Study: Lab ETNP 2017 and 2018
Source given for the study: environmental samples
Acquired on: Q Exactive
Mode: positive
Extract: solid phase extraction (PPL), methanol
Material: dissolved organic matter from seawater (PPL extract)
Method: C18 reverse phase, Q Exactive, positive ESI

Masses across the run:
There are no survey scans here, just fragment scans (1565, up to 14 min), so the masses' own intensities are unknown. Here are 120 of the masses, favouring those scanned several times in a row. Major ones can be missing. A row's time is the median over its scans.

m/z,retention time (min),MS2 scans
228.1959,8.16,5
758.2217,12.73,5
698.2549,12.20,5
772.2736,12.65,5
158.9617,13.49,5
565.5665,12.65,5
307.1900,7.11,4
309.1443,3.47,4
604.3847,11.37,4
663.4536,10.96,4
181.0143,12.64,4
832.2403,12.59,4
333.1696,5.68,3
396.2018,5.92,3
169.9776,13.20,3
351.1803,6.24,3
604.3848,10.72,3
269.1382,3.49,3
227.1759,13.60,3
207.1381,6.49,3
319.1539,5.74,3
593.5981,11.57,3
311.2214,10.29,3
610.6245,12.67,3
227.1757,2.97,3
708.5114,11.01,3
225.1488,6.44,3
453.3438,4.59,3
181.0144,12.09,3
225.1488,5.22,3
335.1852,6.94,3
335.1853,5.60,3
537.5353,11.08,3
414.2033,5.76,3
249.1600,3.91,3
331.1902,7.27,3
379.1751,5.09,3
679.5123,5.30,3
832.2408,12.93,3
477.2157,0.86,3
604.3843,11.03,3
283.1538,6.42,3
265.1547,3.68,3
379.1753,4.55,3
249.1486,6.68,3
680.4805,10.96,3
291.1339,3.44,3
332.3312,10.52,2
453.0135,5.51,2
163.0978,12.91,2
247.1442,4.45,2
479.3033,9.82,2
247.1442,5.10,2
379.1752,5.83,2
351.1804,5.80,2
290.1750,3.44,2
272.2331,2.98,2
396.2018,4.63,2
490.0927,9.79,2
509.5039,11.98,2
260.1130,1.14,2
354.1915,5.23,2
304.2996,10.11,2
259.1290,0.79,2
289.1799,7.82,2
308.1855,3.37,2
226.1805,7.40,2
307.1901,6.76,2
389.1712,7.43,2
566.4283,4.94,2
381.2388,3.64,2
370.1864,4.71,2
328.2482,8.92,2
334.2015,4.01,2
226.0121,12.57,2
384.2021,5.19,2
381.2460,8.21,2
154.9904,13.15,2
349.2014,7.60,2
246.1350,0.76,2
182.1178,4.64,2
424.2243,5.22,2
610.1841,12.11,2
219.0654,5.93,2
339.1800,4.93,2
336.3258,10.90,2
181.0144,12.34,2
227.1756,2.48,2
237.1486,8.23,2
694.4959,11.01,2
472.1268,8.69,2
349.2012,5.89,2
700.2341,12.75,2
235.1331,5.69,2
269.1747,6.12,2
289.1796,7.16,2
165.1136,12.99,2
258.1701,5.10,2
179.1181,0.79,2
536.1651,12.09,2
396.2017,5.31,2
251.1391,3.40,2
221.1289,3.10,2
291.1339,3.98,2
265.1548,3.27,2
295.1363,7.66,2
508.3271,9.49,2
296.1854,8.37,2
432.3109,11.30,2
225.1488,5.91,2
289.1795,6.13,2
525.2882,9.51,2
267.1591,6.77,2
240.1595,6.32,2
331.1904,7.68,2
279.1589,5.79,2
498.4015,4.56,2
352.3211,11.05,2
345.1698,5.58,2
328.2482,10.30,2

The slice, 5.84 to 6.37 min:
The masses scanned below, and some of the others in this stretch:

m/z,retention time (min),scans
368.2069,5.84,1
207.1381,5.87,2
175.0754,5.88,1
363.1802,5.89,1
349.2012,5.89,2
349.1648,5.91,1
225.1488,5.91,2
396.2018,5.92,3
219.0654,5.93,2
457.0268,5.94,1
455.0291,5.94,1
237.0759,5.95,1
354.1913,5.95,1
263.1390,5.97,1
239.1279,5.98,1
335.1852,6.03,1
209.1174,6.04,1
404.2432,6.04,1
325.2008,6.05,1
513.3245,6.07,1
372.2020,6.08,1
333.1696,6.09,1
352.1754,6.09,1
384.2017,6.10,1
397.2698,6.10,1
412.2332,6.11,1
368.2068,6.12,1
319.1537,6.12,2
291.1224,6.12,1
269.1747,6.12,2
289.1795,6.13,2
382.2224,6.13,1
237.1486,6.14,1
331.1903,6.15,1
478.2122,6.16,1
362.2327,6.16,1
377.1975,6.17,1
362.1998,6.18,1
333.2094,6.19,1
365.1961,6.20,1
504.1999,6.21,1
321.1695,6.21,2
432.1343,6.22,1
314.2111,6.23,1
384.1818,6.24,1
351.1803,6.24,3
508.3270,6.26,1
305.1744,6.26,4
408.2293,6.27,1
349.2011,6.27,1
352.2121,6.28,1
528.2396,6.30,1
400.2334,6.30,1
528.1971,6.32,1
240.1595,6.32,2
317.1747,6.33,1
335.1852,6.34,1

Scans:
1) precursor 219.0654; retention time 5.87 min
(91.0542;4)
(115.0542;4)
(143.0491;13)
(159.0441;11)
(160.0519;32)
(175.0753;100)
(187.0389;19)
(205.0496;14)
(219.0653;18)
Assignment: Ion formula C12H11O4+; adduct and structure open. (p = 1.00).
Peak assignments:
91.0542: C7H7+ (C5H4O4 lost)
115.0542: C9H7+ (C3H4O4 lost)
143.0491: C10H7O+ (C2H4O3 lost)
159.0441: C10H7O2+ (C2H4O2 lost)
160.0519: C10H8O2+•
175.0753: C11H11O2+ (CO2 lost)
187.0389: C11H7O3+ (CH4O lost)
205.0496: C11H9O4+ (CH2 lost)
219.0653: precursor

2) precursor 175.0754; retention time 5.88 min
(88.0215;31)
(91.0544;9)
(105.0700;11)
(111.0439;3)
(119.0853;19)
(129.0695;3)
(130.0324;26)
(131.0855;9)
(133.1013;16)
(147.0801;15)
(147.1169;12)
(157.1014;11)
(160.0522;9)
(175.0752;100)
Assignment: Tentative composition C11H11O2+.

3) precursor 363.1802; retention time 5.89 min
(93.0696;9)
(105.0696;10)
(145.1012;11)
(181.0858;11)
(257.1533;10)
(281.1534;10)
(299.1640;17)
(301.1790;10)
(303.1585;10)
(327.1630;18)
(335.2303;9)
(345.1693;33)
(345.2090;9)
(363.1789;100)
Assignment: Ion C20H27O6+, likely [M+H]+ of C20H26O6; structure open. (p = 0.92).
Peak assignments:
93.0696: C7H9+
105.0696: C8H9+
145.1012: C11H13+
181.0858: C10H13O3+ (C10H14O3 lost)
257.1533: C17H21O2+ (C3H6O4 lost)
281.1534: C19H21O2+
299.1640: C19H23O3+ (CH2O2 + H2O lost)
301.1790: C19H25O3+ (CH2O3 lost)
303.1585: C18H23O4+ (C2H4O2 lost)
345.1693: C20H25O5+ (H2O lost)
363.1789: precursor

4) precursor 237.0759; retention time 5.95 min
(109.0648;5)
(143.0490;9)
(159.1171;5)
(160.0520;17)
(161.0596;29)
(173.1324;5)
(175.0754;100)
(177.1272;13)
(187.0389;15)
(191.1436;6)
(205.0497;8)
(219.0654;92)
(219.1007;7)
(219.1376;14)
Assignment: Ion C12H13O5+, likely [M+H]+ of C12H12O5; structure open. (p = 0.87).
Peak assignments:
109.0648: C7H9O+ (C5H4O4 lost)
143.0490: C10H7O+ (C2H6O4 lost)
160.0520: C10H8O2+•
161.0596: C10H9O2+ (C2H4O3 lost)
175.0754: C11H11O2+ (CH2O3 lost)
187.0389: C11H7O3+
205.0497: C11H9O4+ (CH4O lost)
219.0654: C12H11O4+ (H2O lost)

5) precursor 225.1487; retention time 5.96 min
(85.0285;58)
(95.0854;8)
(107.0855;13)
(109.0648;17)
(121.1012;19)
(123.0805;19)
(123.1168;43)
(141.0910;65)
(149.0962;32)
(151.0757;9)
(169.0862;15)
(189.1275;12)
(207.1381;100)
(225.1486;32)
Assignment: Ion formula C13H21O3+; adduct and structure open. (p = 1.00).
Peak assignments:
85.0285: C4H5O2+ (C9H16O lost)
95.0854: C7H11+ (C6H10O3 lost)
107.0855: C8H11+ (C5H10O3 lost)
109.0648: C7H9O+ (C6H12O2 lost)
121.1012: C9H13+ (C4H8O3 lost)
123.0805: C8H11O+ (C5H10O2 lost)
123.1168: C9H15+ (C4H6O3 lost)
141.0910: C8H13O2+ (C5H8O lost)
149.0962: C10H13O+ (C3H8O2 lost)
151.0757: C9H11O2+ (C4H10O lost)
169.0862: C9H13O3+ (C4H8 lost)
189.1275: C13H17O+ (2 H2O lost)
207.1381: C13H19O2+ (H2O lost)
225.1486: precursor

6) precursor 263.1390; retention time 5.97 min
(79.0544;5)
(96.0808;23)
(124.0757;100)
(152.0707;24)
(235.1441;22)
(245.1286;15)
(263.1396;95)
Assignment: Tentative composition C14H19N2O3+. (p = 0.80).
Peak assignments:
79.0544: C6H7+ (C8H12N2O3 lost)
96.0808: C6H10N+ (C8H9NO3 lost)
124.0757: C7H10NO+ (C7H9NO2 lost)
152.0707: C8H10NO2+ (C6H9NO lost)
235.1441: C13H19N2O2+ (CO lost)
245.1286: C14H17N2O2+ (H2O lost)
263.1396: precursor

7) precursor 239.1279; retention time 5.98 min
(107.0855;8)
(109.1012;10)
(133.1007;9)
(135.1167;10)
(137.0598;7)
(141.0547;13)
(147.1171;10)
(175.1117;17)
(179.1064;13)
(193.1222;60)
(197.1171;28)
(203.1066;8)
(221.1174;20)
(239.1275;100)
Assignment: Level 3: related to the [M+H]+ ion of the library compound, CC(C(=O)O)=C1CCC2(C)CCC(=O)C(C)C2C1=O, with -C2H2 (-26.0157 Da). So [M+H]+ of C13H18O4. The formula is firmer than the structure.
Peak assignments:
107.0855: C8H11+ (C5H8O4 lost)
109.1012: C8H13+ (C5H6O4 lost)
133.1007: C10H13+ (C3H6O4 lost)
135.1167: C10H15+ (C3H4O4 lost)
147.1171: C11H15+ (C2H4O4 lost)
175.1117: C12H15O+ (CH2O2 + H2O lost)
179.1064: C11H15O2+ (C2H4O2 lost)
193.1222: C12H17O2+ (CH2O2 lost)
203.1066: C13H15O2+ (2 H2O lost)
221.1174: C13H17O3+ (H2O lost)
239.1275: precursor

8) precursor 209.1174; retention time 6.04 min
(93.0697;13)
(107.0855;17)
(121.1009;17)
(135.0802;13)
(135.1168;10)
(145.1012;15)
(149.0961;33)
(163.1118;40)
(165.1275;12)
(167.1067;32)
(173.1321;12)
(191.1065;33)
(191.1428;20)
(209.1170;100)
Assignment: Ion formula C12H17O3+; adduct and structure open. (p = 1.00).
Peak assignments:
93.0697: C7H9+ (C5H8O3 lost)
107.0855: C8H11+ (C4H6O3 lost)
121.1009: C9H13+ (C3H4O3 lost)
135.0802: C9H11O+ (C3H6O2 lost)
135.1168: C10H15+ (C2H2O3 lost)
145.1012: C11H13+ (CH2O2 + H2O lost)
149.0961: C10H13O+ (C2H4O2 lost)
163.1118: C11H15O+ (CH2O2 lost)
165.1275: C11H17O+ (CO2 lost)
167.1067: C10H15O2+ (C2H2O lost)
191.1065: C12H15O2+ (H2O lost)
209.1170: precursor

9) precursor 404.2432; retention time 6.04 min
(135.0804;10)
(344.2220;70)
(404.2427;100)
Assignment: Ion formula C23H34NO5+; adduct and structure open. (p = 1.00).
Peak assignments:
135.0804: C9H11O+
344.2220: C21H30NO3+ (C2H4O2 lost)
404.2427: precursor

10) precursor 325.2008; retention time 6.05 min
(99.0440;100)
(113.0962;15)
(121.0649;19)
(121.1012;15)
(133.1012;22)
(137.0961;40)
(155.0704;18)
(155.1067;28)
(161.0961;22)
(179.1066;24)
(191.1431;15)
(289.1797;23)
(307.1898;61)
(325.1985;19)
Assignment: Ion formula C18H29O5+; adduct and structure open. (p = 0.97).
Peak assignments:
99.0440: C5H7O2+
113.0962: C7H13O+
121.0649: C8H9O+
121.1012: C9H13+
133.1012: C10H13+ (C8H16O5 lost)
137.0961: C9H13O+ (C9H16O4 lost)
155.0704: C8H11O3+ (C10H18O2 lost)
155.1067: C9H15O2+ (C9H14O3 lost)
161.0961: C11H13O+ (C7H16O4 lost)
179.1066: C11H15O2+ (C7H14O3 lost)
191.1431: C13H19O+ (C5H10O4 lost)
289.1797: C18H25O3+ (2 H2O lost)
307.1898: C18H27O4+ (H2O lost)
325.1985: precursor

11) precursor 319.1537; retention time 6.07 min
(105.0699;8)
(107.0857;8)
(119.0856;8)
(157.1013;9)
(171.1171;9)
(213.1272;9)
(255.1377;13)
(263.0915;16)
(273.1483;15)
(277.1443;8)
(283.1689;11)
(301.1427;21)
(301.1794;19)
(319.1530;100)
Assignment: Ion formula C18H23O5+; adduct and structure open. (p = 1.00).
Peak assignments:
105.0699: C8H9+
107.0857: C8H11+
119.0856: C9H11+
157.1013: C12H13+ (C6H10O5 lost)
171.1171: C13H15+ (C5H8O5 lost)
213.1272: C15H17O+ (C3H6O4 lost)
255.1377: C17H19O2+ (CH2O2 + H2O lost)
263.0915: C14H15O5+ (C4H8 lost)
273.1483: C17H21O3+ (CH2O2 lost)
277.1443: C16H21O4+ (C2H2O lost)
301.1427: C18H21O4+ (H2O lost)
319.1530: precursor

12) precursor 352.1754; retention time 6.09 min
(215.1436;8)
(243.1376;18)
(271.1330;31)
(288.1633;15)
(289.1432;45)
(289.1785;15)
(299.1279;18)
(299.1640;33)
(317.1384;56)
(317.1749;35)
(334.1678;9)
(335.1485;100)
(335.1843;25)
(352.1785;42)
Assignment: Ion formula C18H26NO6+; adduct and structure open. (p = 1.00).
Peak assignments:
215.1436: C15H19O+ (C3H7NO5 lost)
243.1376: C16H19O2+ (C2H7NO4 lost)
271.1330: C17H19O3+
289.1432: C17H21O4+ (CH5NO2 lost)
299.1279: C18H19O4+ (2 H2O + NH3 lost)
317.1384: C18H21O5+ (H2O + NH3 lost)
335.1485: C18H23O6+ (NH3 lost)
352.1785: precursor

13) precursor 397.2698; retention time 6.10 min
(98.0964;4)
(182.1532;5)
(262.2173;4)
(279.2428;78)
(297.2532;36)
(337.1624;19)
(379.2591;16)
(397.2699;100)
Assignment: Ion C21H37N2O5+, likely [M+H]+ of C21H36N2O5; structure open. (p = 0.84).
Peak assignments:
98.0964: C6H12N+
182.1532: C11H20NO+
262.2173: C17H28NO+ (C4H9NO4 lost)
279.2428: C17H31N2O+ (C4H6O4 lost)
297.2532: C17H33N2O2+ (C4H4O3 lost)
379.2591: C21H35N2O4+ (H2O lost)
397.2699: precursor

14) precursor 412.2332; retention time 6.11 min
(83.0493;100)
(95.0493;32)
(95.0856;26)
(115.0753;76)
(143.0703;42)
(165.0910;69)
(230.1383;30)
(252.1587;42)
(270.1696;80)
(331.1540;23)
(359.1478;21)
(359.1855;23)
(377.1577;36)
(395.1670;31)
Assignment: Tentative composition C21H34NO7+. (p = 0.75).
Peak assignments:
83.0493: C5H7O+
95.0493: C6H7O+
95.0856: C7H11+
115.0753: C6H11O2+
143.0703: C7H11O3+
165.0910: C10H13O2+
230.1383: C11H20NO4+ (C10H14O3 lost)
252.1587: C14H22NO3+ (C7H12O4 lost)
270.1696: C14H24NO4+ (C7H10O3 lost)
331.1540: C19H23O5+
359.1855: C21H27O5+ (2 H2O + NH3 lost)

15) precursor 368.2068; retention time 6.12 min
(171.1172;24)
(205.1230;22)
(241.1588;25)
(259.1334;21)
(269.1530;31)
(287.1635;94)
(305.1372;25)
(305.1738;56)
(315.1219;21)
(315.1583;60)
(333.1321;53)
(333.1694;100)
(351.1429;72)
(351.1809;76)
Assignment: Ion C19H30NO6+, likely [M+NH4]+ of C19H26O6; structure open. (p = 0.97).
Peak assignments:
171.1172: C13H15+ (C6H15NO6 lost)
205.1230: C13H17O2+ (C6H13NO4 lost)
241.1588: C17H21O+
259.1334: C16H19O3+
269.1530: C18H21O2+
287.1635: C18H23O3+
305.1738: C18H25O4+ (CH5NO2 lost)
315.1583: C19H23O4+ (2 H2O + NH3 lost)
333.1694: C19H25O5+ (H2O + NH3 lost)
351.1809: C19H27O6+ (NH3 lost)

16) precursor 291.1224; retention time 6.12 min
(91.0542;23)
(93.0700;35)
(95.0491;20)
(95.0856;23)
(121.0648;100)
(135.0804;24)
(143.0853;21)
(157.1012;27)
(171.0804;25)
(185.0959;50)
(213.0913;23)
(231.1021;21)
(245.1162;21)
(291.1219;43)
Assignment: Ion formula C16H19O5+; adduct and structure open. (p = 1.00).
Peak assignments:
91.0542: C7H7+
93.0700: C7H9+ (C9H10O5 lost)
95.0491: C6H7O+ (C10H12O4 lost)
95.0856: C7H11+ (C9H8O5 lost)
121.0648: C8H9O+ (C8H10O4 lost)
135.0804: C9H11O+ (C7H8O4 lost)
143.0853: C11H11+ (C5H8O5 lost)
157.1012: C12H13+ (C4H6O5 lost)
171.0804: C12H11O+ (C4H8O4 lost)
185.0959: C13H13O+ (C3H6O4 lost)
213.0913: C14H13O2+ (C2H6O3 lost)
231.1021: C14H15O3+ (C2H4O2 lost)
291.1219: precursor

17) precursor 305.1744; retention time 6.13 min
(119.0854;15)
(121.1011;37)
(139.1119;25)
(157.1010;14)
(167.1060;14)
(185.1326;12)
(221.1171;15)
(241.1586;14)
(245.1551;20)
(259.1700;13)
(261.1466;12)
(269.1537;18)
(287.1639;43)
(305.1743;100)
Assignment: Tentative composition C18H25O4+. (p = 0.76).
Peak assignments:
119.0854: C9H11+ (C9H14O4 lost)
121.1011: C9H13+ (C9H12O4 lost)
139.1119: C9H15O+ (C9H10O3 lost)
157.1010: C12H13+ (C6H12O4 lost)
167.1060: C10H15O2+ (C8H10O2 lost)
185.1326: C14H17+ (C4H8O4 lost)
221.1171: C13H17O3+ (C5H8O lost)
241.1586: C17H21O+ (CH2O2 + H2O lost)
259.1700: C17H23O2+ (CH2O2 lost)
269.1537: C18H21O2+ (2 H2O lost)
287.1639: C18H23O3+ (H2O lost)
305.1743: precursor

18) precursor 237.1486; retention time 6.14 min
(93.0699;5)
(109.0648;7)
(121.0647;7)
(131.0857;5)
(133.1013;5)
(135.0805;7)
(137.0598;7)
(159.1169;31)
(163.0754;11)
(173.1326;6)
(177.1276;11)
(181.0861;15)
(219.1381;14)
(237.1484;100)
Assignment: Ion C14H21O3+, likely [M+H]+ of C14H20O3; structure open. (p = 0.90).
Peak assignments:
93.0699: C7H9+ (C7H12O3 lost)
109.0648: C7H9O+ (C7H12O2 lost)
121.0647: C8H9O+ (C6H12O2 lost)
131.0857: C10H11+ (C4H10O3 lost)
133.1013: C10H13+ (C4H8O3 lost)
135.0805: C9H11O+ (C5H10O2 lost)
137.0598: C8H9O2+ (C6H12O lost)
159.1169: C12H15+ (C2H6O3 lost)
163.0754: C10H11O2+ (C4H10O lost)
173.1326: C13H17+ (CH2O2 + H2O lost)
177.1276: C12H17O+ (C2H4O2 lost)
181.0861: C10H13O3+ (C4H8 lost)
219.1381: C14H19O2+ (H2O lost)
237.1484: precursor

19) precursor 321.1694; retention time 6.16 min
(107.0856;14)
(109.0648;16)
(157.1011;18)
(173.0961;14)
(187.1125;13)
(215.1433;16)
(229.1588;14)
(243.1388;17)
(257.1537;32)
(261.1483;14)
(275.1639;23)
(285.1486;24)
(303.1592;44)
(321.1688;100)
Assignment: Ion formula C18H25O5+; adduct and structure open. (p = 1.00).
Peak assignments:
107.0856: C8H11+
109.0648: C7H9O+
157.1011: C12H13+ (C6H12O5 lost)
173.0961: C12H13O+ (C6H12O4 lost)
187.1125: C13H15O+ (C5H10O4 lost)
215.1433: C15H19O+ (C3H6O4 lost)
229.1588: C16H21O+ (C2H4O4 lost)
243.1388: C16H19O2+ (C2H6O3 lost)
257.1537: C17H21O2+ (CH2O2 + H2O lost)
261.1483: C16H21O3+ (C2H4O2 lost)
275.1639: C17H23O3+ (CH2O2 lost)
285.1486: C18H21O3+ (2 H2O lost)
303.1592: C18H23O4+ (H2O lost)
321.1688: precursor

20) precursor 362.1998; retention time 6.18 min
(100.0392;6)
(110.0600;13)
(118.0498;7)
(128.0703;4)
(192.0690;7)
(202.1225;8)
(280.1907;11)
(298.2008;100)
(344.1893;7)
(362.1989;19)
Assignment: Best formula C17H31NO5S as [M+H]+; not identified further.
Peak assignments:
100.0392: C4H6NO2+
110.0600: C6H8NO+
118.0498: C4H8NO3+
128.0703: C6H10NO2+
192.0690: C7H14NO3S+ (C10H18O2 lost)
280.1907: C16H26NO3+
298.2008: C16H28NO4+ (CH4OS lost)
344.1893: C17H30NO4S+ (H2O lost)
362.1989: precursor

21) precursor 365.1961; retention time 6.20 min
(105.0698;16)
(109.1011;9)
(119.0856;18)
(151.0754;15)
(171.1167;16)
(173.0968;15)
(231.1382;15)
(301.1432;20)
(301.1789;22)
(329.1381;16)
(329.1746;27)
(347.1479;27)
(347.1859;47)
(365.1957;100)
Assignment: Ion C20H29O6+, likely [M+H]+ of C20H28O6; structure open. (p = 0.92).
Peak assignments:
105.0698: C8H9+
109.1011: C8H13+
119.0856: C9H11+
151.0754: C9H11O2+
171.1167: C13H15+ (C7H14O6 lost)
173.0968: C12H13O+ (C8H16O5 lost)
231.1382: C15H19O2+ (C5H10O4 lost)
301.1432: C18H21O4+
301.1789: C19H25O3+ (CH2O2 + H2O lost)
329.1746: C20H25O4+ (2 H2O lost)
347.1859: C20H27O5+ (H2O lost)
365.1957: precursor

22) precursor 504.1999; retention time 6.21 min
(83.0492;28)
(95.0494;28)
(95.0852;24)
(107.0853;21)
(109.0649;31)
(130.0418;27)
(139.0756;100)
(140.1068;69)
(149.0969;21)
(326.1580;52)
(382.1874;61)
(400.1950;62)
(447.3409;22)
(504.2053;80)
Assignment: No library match. Formula: undetermined. By mass alone: 140.1068 C8H14NO+, 139.0756 C8H11O2+, 109.0649 C7H9O+, 107.0853 C8H11+, 95.0852 C7H11+, 95.0494 C6H7O+, 83.0492 C5H7O+.

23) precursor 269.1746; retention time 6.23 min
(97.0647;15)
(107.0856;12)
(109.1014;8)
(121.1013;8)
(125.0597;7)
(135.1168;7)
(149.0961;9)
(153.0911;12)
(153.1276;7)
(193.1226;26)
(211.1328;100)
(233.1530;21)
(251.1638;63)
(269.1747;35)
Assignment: Ion formula C15H25O4+; adduct and structure open. (p = 1.00).
Peak assignments:
97.0647: C6H9O+ (C9H16O3 lost)
107.0856: C8H11+ (C7H14O4 lost)
109.1014: C8H13+ (C7H12O4 lost)
121.1013: C9H13+ (C6H12O4 lost)
125.0597: C7H9O2+ (C8H16O2 lost)
135.1168: C10H15+ (C5H10O4 lost)
149.0961: C10H13O+ (C5H12O3 lost)
153.0911: C9H13O2+ (C6H12O2 lost)
153.1276: C10H17O+ (C5H8O3 lost)
193.1226: C12H17O2+ (C3H8O2 lost)
211.1328: C12H19O3+ (C3H6O lost)
233.1530: C15H21O2+ (2 H2O lost)
251.1638: C15H23O3+ (H2O lost)
269.1747: precursor

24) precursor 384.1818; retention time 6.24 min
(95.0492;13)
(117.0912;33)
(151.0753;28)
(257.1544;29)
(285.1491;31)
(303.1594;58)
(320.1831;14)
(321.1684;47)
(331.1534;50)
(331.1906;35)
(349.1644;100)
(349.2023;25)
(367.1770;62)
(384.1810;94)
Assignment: Elutes with scan 20, and together they fit one molecule, C17H31NO5S, as [M+H]+ there and [M+Na]+ here. Going by this scan only: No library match. Formula: undetermined. By mass alone: 151.0753 C9H11O2+, 117.0912 C6H13O2+, 95.0492 C6H7O+.

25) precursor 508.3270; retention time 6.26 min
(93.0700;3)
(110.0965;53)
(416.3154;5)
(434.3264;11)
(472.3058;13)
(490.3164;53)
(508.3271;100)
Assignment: Ion formula C28H46NO7+; adduct and structure open. (p = 1.00).
Peak assignments:
93.0700: C7H9+
110.0965: C7H12N+
416.3154: C26H42NO3+ (C2H4O4 lost)
434.3264: C26H44NO4+ (C2H2O3 lost)
472.3058: C28H42NO5+ (2 H2O lost)
490.3164: C28H44NO6+ (H2O lost)
508.3271: precursor

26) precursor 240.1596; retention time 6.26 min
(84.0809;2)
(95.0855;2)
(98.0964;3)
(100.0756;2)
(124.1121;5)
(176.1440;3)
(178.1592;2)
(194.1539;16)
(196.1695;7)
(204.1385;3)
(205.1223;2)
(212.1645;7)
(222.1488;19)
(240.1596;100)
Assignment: Ion formula C13H22NO3+; adduct and structure open. (p = 1.00).
Peak assignments:
84.0809: C5H10N+ (C8H12O3 lost)
95.0855: C7H11+ (C6H11NO3 lost)
98.0964: C6H12N+ (C7H10O3 lost)
100.0756: C5H10NO+ (C8H12O2 lost)
124.1121: C8H14N+ (C5H8O3 lost)
176.1440: C12H18N+ (CH2O2 + H2O lost)
178.1592: C12H20N+ (CH2O3 lost)
194.1539: C12H20NO+ (CH2O2 lost)
196.1695: C12H22NO+ (CO2 lost)
204.1385: C13H18NO+ (2 H2O lost)
205.1223: C13H17O2+ (H2O + NH3 lost)
212.1645: C12H22NO2+ (CO lost)
222.1488: C13H20NO2+ (H2O lost)
240.1596: precursor

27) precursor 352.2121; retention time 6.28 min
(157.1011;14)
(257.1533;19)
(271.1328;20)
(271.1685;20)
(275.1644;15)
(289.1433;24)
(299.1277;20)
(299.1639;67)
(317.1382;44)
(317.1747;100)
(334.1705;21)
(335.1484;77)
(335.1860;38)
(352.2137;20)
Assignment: Ion C19H30NO5+, likely [M+NH4]+ of C19H26O5; structure open. (p = 0.96).
Peak assignments:
157.1011: C12H13+ (C7H17NO5 lost)
257.1533: C17H21O2+
271.1328: C17H19O3+
271.1685: C18H23O2+
275.1644: C17H23O3+ (C2H7NO2 lost)
289.1433: C17H21O4+
299.1639: C19H23O3+ (2 H2O + NH3 lost)
317.1747: C19H25O4+ (H2O + NH3 lost)
335.1860: C19H27O5+ (NH3 lost)
352.2137: precursor

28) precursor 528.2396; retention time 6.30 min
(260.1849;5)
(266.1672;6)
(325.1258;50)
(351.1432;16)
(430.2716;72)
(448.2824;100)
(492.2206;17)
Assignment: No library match. Ranked ion formulas (unconfirmed): C27H39NNaO6S+ 0.09. Neutral losses: SO3 to 448.2824.

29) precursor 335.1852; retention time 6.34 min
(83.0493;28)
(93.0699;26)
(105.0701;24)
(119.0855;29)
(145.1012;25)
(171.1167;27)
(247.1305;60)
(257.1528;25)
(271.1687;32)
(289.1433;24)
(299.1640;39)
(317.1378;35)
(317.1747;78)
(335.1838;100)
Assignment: Appears at about the same time as scan 27, and together they fit one molecule, C19H26O5, as [M+NH4]+ there and [M+H]+ here. So this ion is probably C19H27O5+.
Peak assignments:
83.0493: C5H7O+
93.0699: C7H9+
105.0701: C8H9+
119.0855: C9H11+
145.1012: C11H13+ (C8H14O5 lost)
171.1167: C13H15+ (C6H12O5 lost)
257.1528: C17H21O2+ (C2H6O3 lost)
271.1687: C18H23O2+ (CH2O2 + H2O lost)
289.1433: C17H21O4+ (C2H6O lost)
299.1640: C19H23O3+ (2 H2O lost)
317.1747: C19H25O4+ (H2O lost)
335.1838: precursor

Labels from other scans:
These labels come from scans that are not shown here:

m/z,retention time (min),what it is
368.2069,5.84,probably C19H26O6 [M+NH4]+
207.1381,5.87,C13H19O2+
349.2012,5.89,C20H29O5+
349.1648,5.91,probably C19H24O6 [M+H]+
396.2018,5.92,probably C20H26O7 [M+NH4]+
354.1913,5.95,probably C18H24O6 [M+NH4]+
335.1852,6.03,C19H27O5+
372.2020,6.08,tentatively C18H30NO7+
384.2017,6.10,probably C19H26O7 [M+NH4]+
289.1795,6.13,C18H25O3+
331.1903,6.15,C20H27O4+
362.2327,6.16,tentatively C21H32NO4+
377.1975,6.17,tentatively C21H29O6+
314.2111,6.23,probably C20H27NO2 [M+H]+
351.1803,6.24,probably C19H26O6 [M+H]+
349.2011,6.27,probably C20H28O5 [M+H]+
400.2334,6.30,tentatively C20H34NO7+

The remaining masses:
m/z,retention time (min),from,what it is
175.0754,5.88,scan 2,tentatively C11H11O2+
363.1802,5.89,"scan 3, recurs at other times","probably C20H26O6 [M+H]+ (perhaps background, or a peak's tail)"
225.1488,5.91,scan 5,C13H21O3+
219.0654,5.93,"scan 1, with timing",probably [M+H-H2O]+ of the molecule that gives 237.0759 (C12H12O5)
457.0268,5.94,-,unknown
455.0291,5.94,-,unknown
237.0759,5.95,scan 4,probably C12H12O5 [M+H]+
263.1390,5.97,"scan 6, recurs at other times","tentatively C14H19N2O3+ (perhaps background, or a peak's tail)"
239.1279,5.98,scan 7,probably C13H18O4 [M+H]+
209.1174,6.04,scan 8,C12H17O3+
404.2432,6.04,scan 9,C23H34NO5+
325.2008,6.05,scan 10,C18H29O5+
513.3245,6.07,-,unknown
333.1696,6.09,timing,probably [M+H-H2O]+ of the molecule that gives 368.2068 (C19H26O6)
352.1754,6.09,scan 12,C18H26NO6+
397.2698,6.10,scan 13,probably C21H36N2O5 [M+H]+
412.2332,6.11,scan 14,tentatively C21H34NO7+
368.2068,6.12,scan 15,probably C19H26O6 [M+NH4]+
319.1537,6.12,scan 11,C18H23O5+
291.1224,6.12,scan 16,C16H19O5+
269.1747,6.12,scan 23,C15H25O4+
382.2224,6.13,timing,probably [M+NH4]+ of the molecule that gives 365.1961 (C20H28O6)
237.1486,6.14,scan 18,probably C14H20O3 [M+H]+
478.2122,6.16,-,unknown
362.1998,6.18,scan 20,probably C17H31NO5S [M+H]+
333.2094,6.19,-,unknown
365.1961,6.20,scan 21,probably C20H28O6 [M+H]+
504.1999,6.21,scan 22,unknown
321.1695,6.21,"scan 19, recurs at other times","C18H25O5+ (perhaps background, or a peak's tail)"
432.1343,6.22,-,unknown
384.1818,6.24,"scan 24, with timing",probably [M+Na]+ of the molecule that gives 362.1998 (C17H31NO5S)
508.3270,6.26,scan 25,C28H46NO7+
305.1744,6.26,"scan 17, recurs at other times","tentatively C18H25O4+ (perhaps background, or a peak's tail)"
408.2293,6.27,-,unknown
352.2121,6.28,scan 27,probably C19H26O5 [M+NH4]+
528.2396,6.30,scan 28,unknown
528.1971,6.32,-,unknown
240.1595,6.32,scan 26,C13H22NO3+
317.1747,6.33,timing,probably [M+H-H2O]+ of the molecule that gives 352.2121 (C19H26O5)
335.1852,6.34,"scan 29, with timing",probably [M+H]+ of the molecule that gives 352.2121 (C19H26O5)

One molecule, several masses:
- At 5.95 min, 2 masses probably come from one molecule, C12H12O5: 237.0759 [M+H]+ and 219.0654 [M+H-H2O]+.
- At 6.12 min, 2 masses probably come from one molecule, C19H26O6: 368.2068 [M+NH4]+ and 333.1696 [M+H-H2O]+.
- At 6.18 min, 2 masses probably come from one molecule, C17H31NO5S: 362.1998 [M+H]+ and 384.1818 [M+Na]+.
- At 6.20 min, 2 masses probably come from one molecule, C20H28O6: 365.1961 [M+H]+ and 382.2224 [M+NH4]+.
- At 6.28 min, 3 masses probably come from one molecule, C19H26O5: 352.2121 [M+NH4]+, 335.1852 [M+H]+ and 317.1747 [M+H-H2O]+.